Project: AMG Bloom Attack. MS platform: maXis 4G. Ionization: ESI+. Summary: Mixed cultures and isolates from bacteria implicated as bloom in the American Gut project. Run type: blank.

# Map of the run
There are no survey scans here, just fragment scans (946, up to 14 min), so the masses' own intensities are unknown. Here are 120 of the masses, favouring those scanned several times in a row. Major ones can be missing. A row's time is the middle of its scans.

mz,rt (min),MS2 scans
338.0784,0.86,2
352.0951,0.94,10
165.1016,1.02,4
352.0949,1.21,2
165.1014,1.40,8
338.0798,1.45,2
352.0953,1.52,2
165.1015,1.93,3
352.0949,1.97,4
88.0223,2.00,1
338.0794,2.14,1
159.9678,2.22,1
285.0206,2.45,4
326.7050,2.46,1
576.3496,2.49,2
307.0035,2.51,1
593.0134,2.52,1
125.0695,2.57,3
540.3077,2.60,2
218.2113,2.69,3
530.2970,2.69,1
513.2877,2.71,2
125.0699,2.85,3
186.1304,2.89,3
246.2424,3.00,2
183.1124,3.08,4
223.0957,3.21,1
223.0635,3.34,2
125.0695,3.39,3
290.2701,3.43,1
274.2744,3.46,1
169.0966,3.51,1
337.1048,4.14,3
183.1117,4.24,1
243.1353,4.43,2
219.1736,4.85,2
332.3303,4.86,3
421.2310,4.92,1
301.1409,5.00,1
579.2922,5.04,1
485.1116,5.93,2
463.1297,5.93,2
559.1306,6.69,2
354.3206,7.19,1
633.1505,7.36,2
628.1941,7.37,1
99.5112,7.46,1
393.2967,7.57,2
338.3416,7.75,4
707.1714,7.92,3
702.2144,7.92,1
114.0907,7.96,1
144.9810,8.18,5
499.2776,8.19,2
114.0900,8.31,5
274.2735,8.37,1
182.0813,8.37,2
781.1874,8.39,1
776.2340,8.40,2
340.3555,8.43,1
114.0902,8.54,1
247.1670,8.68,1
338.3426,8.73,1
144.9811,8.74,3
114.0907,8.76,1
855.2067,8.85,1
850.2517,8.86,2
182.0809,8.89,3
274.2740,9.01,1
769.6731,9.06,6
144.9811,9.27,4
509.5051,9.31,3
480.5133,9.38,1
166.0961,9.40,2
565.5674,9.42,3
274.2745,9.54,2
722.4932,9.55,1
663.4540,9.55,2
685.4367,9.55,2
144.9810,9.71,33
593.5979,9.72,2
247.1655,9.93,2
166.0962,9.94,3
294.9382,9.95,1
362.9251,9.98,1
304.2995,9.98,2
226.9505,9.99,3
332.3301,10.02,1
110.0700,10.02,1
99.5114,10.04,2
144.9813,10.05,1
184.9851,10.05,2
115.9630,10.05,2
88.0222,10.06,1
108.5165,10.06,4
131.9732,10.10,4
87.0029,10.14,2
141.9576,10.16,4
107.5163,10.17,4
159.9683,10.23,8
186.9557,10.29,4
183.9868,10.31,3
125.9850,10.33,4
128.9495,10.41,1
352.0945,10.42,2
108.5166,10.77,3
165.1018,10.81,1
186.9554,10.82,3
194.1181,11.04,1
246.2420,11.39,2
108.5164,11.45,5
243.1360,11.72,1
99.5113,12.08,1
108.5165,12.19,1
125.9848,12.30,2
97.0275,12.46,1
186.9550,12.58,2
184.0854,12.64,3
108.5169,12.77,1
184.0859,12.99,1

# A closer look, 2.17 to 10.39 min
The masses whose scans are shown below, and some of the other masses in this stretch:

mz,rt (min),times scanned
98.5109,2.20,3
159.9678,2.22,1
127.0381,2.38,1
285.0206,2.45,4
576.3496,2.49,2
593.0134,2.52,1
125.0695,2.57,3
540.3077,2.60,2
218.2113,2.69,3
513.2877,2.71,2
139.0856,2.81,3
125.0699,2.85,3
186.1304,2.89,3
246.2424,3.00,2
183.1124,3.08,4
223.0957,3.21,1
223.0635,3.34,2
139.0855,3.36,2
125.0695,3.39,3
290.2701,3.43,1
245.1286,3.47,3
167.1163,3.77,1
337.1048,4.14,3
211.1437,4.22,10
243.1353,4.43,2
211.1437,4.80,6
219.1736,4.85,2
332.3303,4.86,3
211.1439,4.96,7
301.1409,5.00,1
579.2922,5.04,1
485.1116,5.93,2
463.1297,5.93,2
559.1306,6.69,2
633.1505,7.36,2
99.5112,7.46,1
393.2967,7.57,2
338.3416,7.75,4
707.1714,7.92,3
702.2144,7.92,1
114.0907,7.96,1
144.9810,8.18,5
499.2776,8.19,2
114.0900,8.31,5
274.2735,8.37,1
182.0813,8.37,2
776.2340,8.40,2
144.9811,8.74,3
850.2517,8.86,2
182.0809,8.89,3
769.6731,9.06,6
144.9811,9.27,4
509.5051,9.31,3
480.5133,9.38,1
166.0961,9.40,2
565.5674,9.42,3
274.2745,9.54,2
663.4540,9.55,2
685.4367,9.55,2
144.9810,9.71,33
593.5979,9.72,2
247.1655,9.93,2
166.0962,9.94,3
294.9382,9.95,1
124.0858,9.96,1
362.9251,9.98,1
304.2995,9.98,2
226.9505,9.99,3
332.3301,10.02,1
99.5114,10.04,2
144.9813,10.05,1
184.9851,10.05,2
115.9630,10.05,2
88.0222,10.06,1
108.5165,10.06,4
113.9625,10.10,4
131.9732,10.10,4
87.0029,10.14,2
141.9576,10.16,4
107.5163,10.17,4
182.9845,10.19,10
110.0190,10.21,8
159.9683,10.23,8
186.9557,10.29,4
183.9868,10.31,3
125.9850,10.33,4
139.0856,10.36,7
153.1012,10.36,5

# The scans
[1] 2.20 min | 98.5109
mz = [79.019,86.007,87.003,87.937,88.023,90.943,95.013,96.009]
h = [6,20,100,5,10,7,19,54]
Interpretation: Formula: undetermined. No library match.

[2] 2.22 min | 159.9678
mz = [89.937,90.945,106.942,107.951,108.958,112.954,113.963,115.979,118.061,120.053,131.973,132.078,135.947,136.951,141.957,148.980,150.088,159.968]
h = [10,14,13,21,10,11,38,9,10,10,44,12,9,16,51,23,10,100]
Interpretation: Mass differences fit H2O to 141.957, CO to 131.973, CH2O2 to 113.963. Formula: undetermined. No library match.

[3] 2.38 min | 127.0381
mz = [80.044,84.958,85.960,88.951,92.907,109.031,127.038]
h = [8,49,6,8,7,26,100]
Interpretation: Tentative composition C6H7O3+. This scan alone may not settle the call.

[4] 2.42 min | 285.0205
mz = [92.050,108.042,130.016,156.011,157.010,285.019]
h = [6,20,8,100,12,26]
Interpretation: [M+H]+ of C10H9ClN4O2S: Sulfachloropyridazine, Nc1ccc(S(=O)(=O)Nc2ccc(Cl)nn2)cc1. Likely class: Benzene and substituted derivatives.
Structure candidates for C10H9ClN4O2S [M+H]+, most likely first: Sulfachloropyridazine, Nc1ccc(S(=O)(=O)Nc2ccc(Cl)nn2)cc1 (0.91) | Sulfaclozine, Nc1ccc(S(=O)(=O)Nc2cncc(Cl)n2)cc1 (0.04) | none of these (0.05)
Annotated peaks: m/z 285.019 precursor | m/z 156.011 C6H6NO2S+ from *S(=O)(=O)c1ccc(N)cc1 | m/z 130.016 C4H5ClN3+ from *Nc1ccc(Cl)nn1 | m/z 92.050 C6H6N+ from *c1ccc(N)cc1

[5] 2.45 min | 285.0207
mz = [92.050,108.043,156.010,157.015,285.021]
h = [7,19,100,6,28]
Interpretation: [M+H]+ of C10H9ClN4O2S: Sulfachloropyridazine, Nc1ccc(S(=O)(=O)Nc2ccc(Cl)nn2)cc1. Likely class: Benzene and substituted derivatives.
Structure candidates for C10H9ClN4O2S [M+H]+, most likely first: Sulfachloropyridazine, Nc1ccc(S(=O)(=O)Nc2ccc(Cl)nn2)cc1 (0.91) | Sulfaclozine, Nc1ccc(S(=O)(=O)Nc2cncc(Cl)n2)cc1 (0.04) | none of these (0.05)
Annotated peaks: m/z 285.021 precursor | m/z 156.010 C6H6NO2S+ from *S(=O)(=O)c1ccc(N)cc1 | m/z 108.043 C6H6NO+ (C4H4ClN3OS lost) | m/z 92.050 C6H6N+ from *c1ccc(N)cc1

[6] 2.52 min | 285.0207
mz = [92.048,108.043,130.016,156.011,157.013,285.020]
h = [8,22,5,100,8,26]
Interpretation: Sulfachloropyridazine, C10H9ClN4O2S, [M+H]+, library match (level 2). SMILES Nc1ccc(S(=O)(=O)Nc2ccc(Cl)nn2)cc1 Ambiguous: Sulfaclozine (Nc1ccc(S(=O)(=O)Nc2cncc(Cl)n2)cc1) fits too. (Benzene and substituted derivatives).
Annotated peaks: m/z 285.020 precursor | m/z 156.011 C6H6NO2S+ (C4H4ClN3 lost) | m/z 130.016 C4H5ClN3+ (C6H5NO2S lost) | m/z 108.043 C6H6NO+ (C4H4ClN3OS lost) | m/z 92.048 C6H6N+ (C4H4ClN3O2S lost)

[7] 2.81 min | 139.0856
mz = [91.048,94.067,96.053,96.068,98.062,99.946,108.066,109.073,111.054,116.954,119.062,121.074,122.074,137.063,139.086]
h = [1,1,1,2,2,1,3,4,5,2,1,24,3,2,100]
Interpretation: C7H11N2O+; most likely C7H10N2O as [M+H]+. No structure assigned. This scan alone may not settle the call.
Structure candidates for C7H10N2O [M+H]+, most likely first: 3-(2-methyl-1H-imidazol-5-yl)prop-2-en-1-ol, Cc1ncc(C=CCO)[nH]1 (0.07) | 3-(5-methyl-1H-imidazol-4-yl)prop-2-en-1-ol, Cc1[nH]cnc1C=CCO (0.06) | none of these (0.87)
Annotated peaks: m/z 139.086 precursor | m/z 121.074 C7H9N2+ (H2O lost) | m/z 111.054 C5H7N2O+ (C2H4 lost)

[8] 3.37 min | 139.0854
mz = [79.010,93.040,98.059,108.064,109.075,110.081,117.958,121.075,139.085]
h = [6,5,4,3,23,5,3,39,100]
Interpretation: C7H11N2O+; most likely C7H10N2O as [M+H]+. No structure assigned.
Structure candidates for C7H10N2O [M+H]+, most likely first: 2-(3-methylpyrazin-2-yl)ethanol, Cc1nccnc1CCO (0.23) | 2-(6-methylpyrazin-2-yl)ethanol, Cc1cncc(CCO)n1 (0.21) | 2-(5-methylpyrazin-2-yl)ethanol, Cc1cnc(CCO)cn1 (0.05) | 3-(2-methyl-1H-imidazol-5-yl)prop-2-en-1-ol, Cc1ncc(C=CCO)[nH]1 (0.03) | none of these (0.48)
Annotated peaks: m/z 139.085 precursor | m/z 121.075 C7H9N2+ (H2O lost) | m/z 109.075 C6H9N2+ (CH2O lost) | m/z 98.059 C5H8NO+ (C2H3N lost)

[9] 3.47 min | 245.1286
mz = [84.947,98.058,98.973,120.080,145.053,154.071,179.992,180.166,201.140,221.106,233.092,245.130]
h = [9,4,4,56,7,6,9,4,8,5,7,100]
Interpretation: C14H17N2O2+; most likely C14H16N2O2 as [M+H]+. No structure assigned.
Structure candidates for C14H16N2O2 [M+H]+, most likely first: cyclo(L-Phe-D-Pro), O=C1NC(Cc2ccccc2)C(=O)N2CCCC12 (0.33) | none of these (0.67)
Annotated peaks: m/z 245.130 precursor | m/z 201.140 C13H17N2+ (CO2 lost) | m/z 120.080 C8H10N+ (C6H7NO2 lost)

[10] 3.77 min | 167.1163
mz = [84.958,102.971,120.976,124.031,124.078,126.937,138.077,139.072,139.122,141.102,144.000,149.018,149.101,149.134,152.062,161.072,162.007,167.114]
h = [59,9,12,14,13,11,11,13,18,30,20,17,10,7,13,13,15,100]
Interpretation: Mass differences fit CO to 139.122. Formula: undetermined. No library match.

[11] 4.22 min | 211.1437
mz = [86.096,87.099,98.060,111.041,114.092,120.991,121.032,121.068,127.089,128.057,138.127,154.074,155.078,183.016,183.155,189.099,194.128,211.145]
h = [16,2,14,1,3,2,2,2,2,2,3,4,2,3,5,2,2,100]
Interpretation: Composition C11H19N2O2+; not identified further.
Structure candidates for C11H18N2O2 [M+H]+, most likely first: Cyclo(proline-leucine), CC(C)CC1NC(=O)C2CCCN2C1=O (0.25) | none of these (0.75)
Annotated peaks: m/z 211.145 precursor | m/z 138.127 C9H16N+ (C2H3NO2 lost) | m/z 114.092 C6H12NO+ (C5H7NO lost) | m/z 98.060 C5H8NO+ (C6H11NO lost) | m/z 86.096 C5H12N+ (C6H7NO2 lost)

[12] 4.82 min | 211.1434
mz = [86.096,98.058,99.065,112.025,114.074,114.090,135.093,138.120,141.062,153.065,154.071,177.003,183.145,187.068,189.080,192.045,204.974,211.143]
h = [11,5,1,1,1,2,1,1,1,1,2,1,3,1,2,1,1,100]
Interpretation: Composition C11H19N2O2+; not identified further. Likely class: Carboxylic acids and derivatives.
Structure candidates for C11H18N2O2 [M+H]+, most likely first: Cyclo(proline-leucine), CC(C)CC1NC(=O)C2CCCN2C1=O (0.34) | CCCCC1NC(=O)C2CCCN2C1=O (0.06) | none of these (0.60)
Annotated peaks: m/z 211.143 precursor | m/z 153.065 C7H9N2O2+ (C4H10 lost) | m/z 135.093 C8H11N2+ (C3H8O2 lost) | m/z 114.090 C6H12NO+ (C5H7NO lost) | m/z 98.058 C5H8NO+ (C6H11NO lost) | m/z 86.096 C5H12N+ (C6H7NO2 lost)

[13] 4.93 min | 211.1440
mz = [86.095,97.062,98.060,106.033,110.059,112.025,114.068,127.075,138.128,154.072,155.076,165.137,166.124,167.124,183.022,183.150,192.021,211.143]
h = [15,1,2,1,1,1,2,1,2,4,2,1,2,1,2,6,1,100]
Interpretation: Composition C11H19N2O2+; not identified further. Likely class: Carboxylic acids and derivatives.
Structure candidates for C11H18N2O2 [M+H]+, most likely first: Cyclo(proline-leucine), CC(C)CC1NC(=O)C2CCCN2C1=O (0.25) | CCCCC1NC(=O)C2CCCN2C1=O (0.07) | none of these (0.68)
Annotated peaks: m/z 211.143 precursor | m/z 183.150 C10H19N2O+ (CO lost) | m/z 166.124 C10H16NO+ (CH3NO lost) | m/z 165.137 C10H17N2+ (CH2O2 lost) | m/z 138.128 C9H16N+ (C2H3NO2 lost) | m/z 127.075 C7H11O2+ (C4H8N2 lost) | m/z 110.059 C6H8NO+ (C5H11NO lost) | m/z 98.060 C5H8NO+ (C6H11NO lost) | m/z 86.095 C5H12N+ (C6H7NO2 lost)

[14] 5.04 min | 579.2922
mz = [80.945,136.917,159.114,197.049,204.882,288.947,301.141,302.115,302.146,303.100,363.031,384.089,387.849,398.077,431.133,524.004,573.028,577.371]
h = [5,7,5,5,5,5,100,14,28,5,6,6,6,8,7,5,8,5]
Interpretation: C32H44NaO8+; most likely C16H22O4 as [2M+Na]+. No structure assigned. Another ion of the same compound would help confirm this.

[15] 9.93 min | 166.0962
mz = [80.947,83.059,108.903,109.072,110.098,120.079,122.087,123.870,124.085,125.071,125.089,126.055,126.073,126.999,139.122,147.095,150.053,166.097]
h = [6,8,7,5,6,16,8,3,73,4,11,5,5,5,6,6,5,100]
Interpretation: C8H12N3O+; most likely C8H11N3O as [M+H]+. No structure assigned. This scan alone may not settle the call.
Annotated peaks: m/z 166.097 precursor | m/z 125.071 C6H9N2O+ (C2H3N lost) | m/z 124.085 C6H10N3+ (C2H2O lost) | m/z 83.059 C4H7N2+ (C4H5NO lost)

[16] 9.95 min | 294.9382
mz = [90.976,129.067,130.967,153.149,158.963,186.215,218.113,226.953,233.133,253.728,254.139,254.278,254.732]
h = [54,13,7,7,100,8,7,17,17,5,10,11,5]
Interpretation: Likely salt cluster ion.

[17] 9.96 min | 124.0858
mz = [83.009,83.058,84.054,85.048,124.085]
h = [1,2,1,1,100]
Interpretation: Composition C6H10N3+; not identified further. This scan alone may not settle the call.

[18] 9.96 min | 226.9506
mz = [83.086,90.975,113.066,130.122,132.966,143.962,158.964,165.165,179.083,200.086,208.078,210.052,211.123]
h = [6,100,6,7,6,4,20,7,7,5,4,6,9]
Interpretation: Likely salt cluster ion. This scan alone may not settle the call.

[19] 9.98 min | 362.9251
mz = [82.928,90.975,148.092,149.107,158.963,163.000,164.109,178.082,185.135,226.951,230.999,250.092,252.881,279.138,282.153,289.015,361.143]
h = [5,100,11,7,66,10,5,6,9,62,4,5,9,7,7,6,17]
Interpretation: Likely salt cluster ion.

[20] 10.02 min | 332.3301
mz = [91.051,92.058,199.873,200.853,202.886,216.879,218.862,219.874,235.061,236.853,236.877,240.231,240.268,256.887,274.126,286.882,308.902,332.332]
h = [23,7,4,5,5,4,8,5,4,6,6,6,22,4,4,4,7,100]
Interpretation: Tentative composition C23H42N+.

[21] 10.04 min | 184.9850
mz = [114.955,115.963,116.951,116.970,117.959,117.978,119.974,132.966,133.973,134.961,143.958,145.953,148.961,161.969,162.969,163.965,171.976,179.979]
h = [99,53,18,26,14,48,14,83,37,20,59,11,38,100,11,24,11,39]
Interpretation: Likely inorganic or metal-containing ion.

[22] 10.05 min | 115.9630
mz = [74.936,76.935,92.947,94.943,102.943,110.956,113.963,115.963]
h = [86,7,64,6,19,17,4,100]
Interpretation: Likely inorganic or metal-containing ion.

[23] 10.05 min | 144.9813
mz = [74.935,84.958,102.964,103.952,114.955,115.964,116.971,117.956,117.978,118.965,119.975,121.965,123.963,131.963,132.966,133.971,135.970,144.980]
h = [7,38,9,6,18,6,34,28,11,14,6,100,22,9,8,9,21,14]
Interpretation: Likely inorganic or metal-containing ion.

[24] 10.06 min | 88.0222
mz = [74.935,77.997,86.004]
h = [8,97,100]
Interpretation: Tentative composition C3H6NS+. This scan alone may not settle the call.

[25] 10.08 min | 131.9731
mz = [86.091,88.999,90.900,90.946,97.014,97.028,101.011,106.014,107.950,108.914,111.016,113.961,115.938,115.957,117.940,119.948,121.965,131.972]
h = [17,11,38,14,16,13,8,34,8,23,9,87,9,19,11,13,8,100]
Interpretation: Likely inorganic or metal-containing ion. This scan alone may not settle the call.

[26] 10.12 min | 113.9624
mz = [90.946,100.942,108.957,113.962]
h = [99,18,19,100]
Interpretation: Likely inorganic or metal-containing ion. This scan alone may not settle the call.

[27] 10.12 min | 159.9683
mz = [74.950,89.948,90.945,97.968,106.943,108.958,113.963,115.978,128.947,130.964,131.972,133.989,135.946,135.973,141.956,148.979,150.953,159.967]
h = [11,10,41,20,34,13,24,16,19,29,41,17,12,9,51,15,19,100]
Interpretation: Likely inorganic or metal-containing ion. This scan alone may not settle the call.

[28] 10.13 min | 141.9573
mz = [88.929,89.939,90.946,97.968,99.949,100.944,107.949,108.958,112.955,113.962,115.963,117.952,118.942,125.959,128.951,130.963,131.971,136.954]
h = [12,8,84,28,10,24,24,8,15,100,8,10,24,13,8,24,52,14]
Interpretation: Likely inorganic or metal-containing ion.

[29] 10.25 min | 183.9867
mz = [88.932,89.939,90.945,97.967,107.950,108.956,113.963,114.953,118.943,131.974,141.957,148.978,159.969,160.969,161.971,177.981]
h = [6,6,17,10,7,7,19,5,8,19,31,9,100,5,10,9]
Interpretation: Likely inorganic or metal-containing ion.

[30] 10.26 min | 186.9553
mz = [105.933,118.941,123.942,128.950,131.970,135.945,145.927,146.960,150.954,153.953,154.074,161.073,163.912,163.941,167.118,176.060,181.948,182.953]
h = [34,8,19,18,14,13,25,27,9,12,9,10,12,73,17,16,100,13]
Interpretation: Likely inorganic or metal-containing ion. This scan alone may not settle the call.

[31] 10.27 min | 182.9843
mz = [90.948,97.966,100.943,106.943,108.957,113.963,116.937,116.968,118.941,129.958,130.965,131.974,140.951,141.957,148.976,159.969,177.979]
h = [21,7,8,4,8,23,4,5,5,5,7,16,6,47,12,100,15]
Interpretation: Likely inorganic or metal-containing ion.

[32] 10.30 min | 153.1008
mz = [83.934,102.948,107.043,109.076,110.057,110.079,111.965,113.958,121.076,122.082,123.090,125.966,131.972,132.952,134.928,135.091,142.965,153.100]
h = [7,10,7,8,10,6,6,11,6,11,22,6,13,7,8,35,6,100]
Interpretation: Composition C8H13N2O+; not identified further. This scan alone may not settle the call.

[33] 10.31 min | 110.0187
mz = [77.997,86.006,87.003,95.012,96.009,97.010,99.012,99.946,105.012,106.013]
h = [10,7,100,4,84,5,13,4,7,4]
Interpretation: Likely inorganic or metal-containing ion.

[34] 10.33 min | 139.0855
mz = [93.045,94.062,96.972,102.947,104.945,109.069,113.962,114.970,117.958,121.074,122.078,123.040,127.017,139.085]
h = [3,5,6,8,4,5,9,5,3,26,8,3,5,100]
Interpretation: Tentative composition C7H11N2O+. This scan alone may not settle the call.

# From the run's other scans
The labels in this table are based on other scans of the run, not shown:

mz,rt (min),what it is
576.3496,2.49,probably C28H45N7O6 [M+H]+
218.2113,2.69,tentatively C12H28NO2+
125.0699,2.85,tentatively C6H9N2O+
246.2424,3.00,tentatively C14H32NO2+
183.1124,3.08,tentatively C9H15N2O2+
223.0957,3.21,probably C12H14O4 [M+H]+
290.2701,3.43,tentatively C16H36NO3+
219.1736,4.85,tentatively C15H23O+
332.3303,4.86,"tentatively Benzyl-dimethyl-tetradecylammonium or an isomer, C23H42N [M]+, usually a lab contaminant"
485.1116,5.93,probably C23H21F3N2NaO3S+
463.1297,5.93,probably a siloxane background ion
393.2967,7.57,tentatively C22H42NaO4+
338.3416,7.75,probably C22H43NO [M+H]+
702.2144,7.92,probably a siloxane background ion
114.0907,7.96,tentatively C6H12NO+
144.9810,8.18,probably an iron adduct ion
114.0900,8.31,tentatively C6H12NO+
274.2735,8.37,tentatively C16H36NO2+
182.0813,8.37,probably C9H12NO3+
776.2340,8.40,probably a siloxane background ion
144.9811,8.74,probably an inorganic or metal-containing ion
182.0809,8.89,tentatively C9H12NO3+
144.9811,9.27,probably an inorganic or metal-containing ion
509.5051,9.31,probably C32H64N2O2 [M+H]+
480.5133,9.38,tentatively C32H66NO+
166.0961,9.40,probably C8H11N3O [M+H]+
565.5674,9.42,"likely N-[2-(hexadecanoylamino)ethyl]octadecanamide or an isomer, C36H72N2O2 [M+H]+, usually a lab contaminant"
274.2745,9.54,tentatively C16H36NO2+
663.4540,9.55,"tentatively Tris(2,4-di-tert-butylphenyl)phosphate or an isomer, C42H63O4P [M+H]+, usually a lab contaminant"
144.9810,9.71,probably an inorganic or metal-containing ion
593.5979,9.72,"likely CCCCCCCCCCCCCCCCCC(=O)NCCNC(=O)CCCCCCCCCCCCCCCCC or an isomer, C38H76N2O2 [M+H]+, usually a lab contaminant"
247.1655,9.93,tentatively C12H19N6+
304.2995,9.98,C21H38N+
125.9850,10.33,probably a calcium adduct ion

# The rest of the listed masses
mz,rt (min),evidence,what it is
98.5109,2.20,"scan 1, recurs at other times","unknown (perhaps background, or a peak's tail)"
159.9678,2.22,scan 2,unknown
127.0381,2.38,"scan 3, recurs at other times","tentatively C6H7O3+ (perhaps background, or a peak's tail)"
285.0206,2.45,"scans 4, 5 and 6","Sulfachloropyridazine, C10H9ClN4O2S [M+H]+, often an added standard"
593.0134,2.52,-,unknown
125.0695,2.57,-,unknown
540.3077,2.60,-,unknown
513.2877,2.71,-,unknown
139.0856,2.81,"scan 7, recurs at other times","probably C7H10N2O [M+H]+ (perhaps background, or a peak's tail)"
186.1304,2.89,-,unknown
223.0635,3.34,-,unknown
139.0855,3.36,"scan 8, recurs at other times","probably C7H10N2O [M+H]+ (perhaps background, or a peak's tail)"
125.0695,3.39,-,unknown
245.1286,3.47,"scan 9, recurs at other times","probably C14H16N2O2 [M+H]+ (perhaps background, or a peak's tail)"
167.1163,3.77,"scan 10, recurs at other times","unknown (perhaps background, or a peak's tail)"
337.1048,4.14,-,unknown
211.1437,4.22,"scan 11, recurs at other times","C11H19N2O2+ (perhaps background, or a peak's tail)"
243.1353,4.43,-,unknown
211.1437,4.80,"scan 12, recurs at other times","C11H19N2O2+ (perhaps background, or a peak's tail)"
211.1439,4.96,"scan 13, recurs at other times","C11H19N2O2+ (perhaps background, or a peak's tail)"
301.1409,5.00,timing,probably [M+Na]+ of the molecule that gives 579.2922 (C16H22O4)
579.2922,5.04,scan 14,probably C16H22O4 [2M+Na]+
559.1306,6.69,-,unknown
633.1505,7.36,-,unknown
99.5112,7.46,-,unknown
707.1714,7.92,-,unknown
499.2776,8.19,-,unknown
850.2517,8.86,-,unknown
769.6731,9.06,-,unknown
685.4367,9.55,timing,"probably [M+Na]+ of the molecule that gives 663.4540 (tentatively Tris(2,4-di-tert-butylphenyl)phosphate or an isomer), usually a lab contaminant"
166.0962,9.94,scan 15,probably C8H11N3O [M+H]+
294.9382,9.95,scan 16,probably a salt cluster ion
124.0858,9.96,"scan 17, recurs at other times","probably C6H10N3+ (perhaps background, or a peak's tail)"
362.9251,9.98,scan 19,probably a salt cluster ion
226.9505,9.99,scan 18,probably a salt cluster ion
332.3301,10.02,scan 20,tentatively C23H42N+
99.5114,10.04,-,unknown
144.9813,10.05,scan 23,probably an inorganic or metal-containing ion
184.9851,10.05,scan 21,probably an inorganic or metal-containing ion
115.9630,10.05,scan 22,probably an inorganic or metal-containing ion
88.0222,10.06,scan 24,tentatively C3H6NS+
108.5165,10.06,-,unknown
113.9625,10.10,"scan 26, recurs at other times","probably an inorganic or metal-containing ion (perhaps background, or a peak's tail)"
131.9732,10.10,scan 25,probably an inorganic or metal-containing ion
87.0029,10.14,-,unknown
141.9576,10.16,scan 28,probably an inorganic or metal-containing ion
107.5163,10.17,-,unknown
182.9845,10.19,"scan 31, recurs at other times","probably an inorganic or metal-containing ion (perhaps background, or a peak's tail)"
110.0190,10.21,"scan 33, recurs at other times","probably an inorganic or metal-containing ion (perhaps background, or a peak's tail)"
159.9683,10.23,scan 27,probably an inorganic or metal-containing ion
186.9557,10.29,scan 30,probably an inorganic or metal-containing ion
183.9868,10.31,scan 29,probably an inorganic or metal-containing ion
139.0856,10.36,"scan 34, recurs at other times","tentatively C7H11N2O+ (perhaps background, or a peak's tail)"
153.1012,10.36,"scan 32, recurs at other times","probably C8H13N2O+ (perhaps background, or a peak's tail)"

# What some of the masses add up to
- At 5.04 min, 2 masses probably come from one molecule, C16H22O4: 579.2922 [2M+Na]+ and 301.1409 [M+Na]+.
- At 9.55 min, 2 masses probably come from one molecule, tentatively Tris(2,4-di-tert-butylphenyl)phosphate or an isomer (C42H63O4P), usually a lab contaminant: 663.4540 [M+H]+ and 685.4367 [M+Na]+.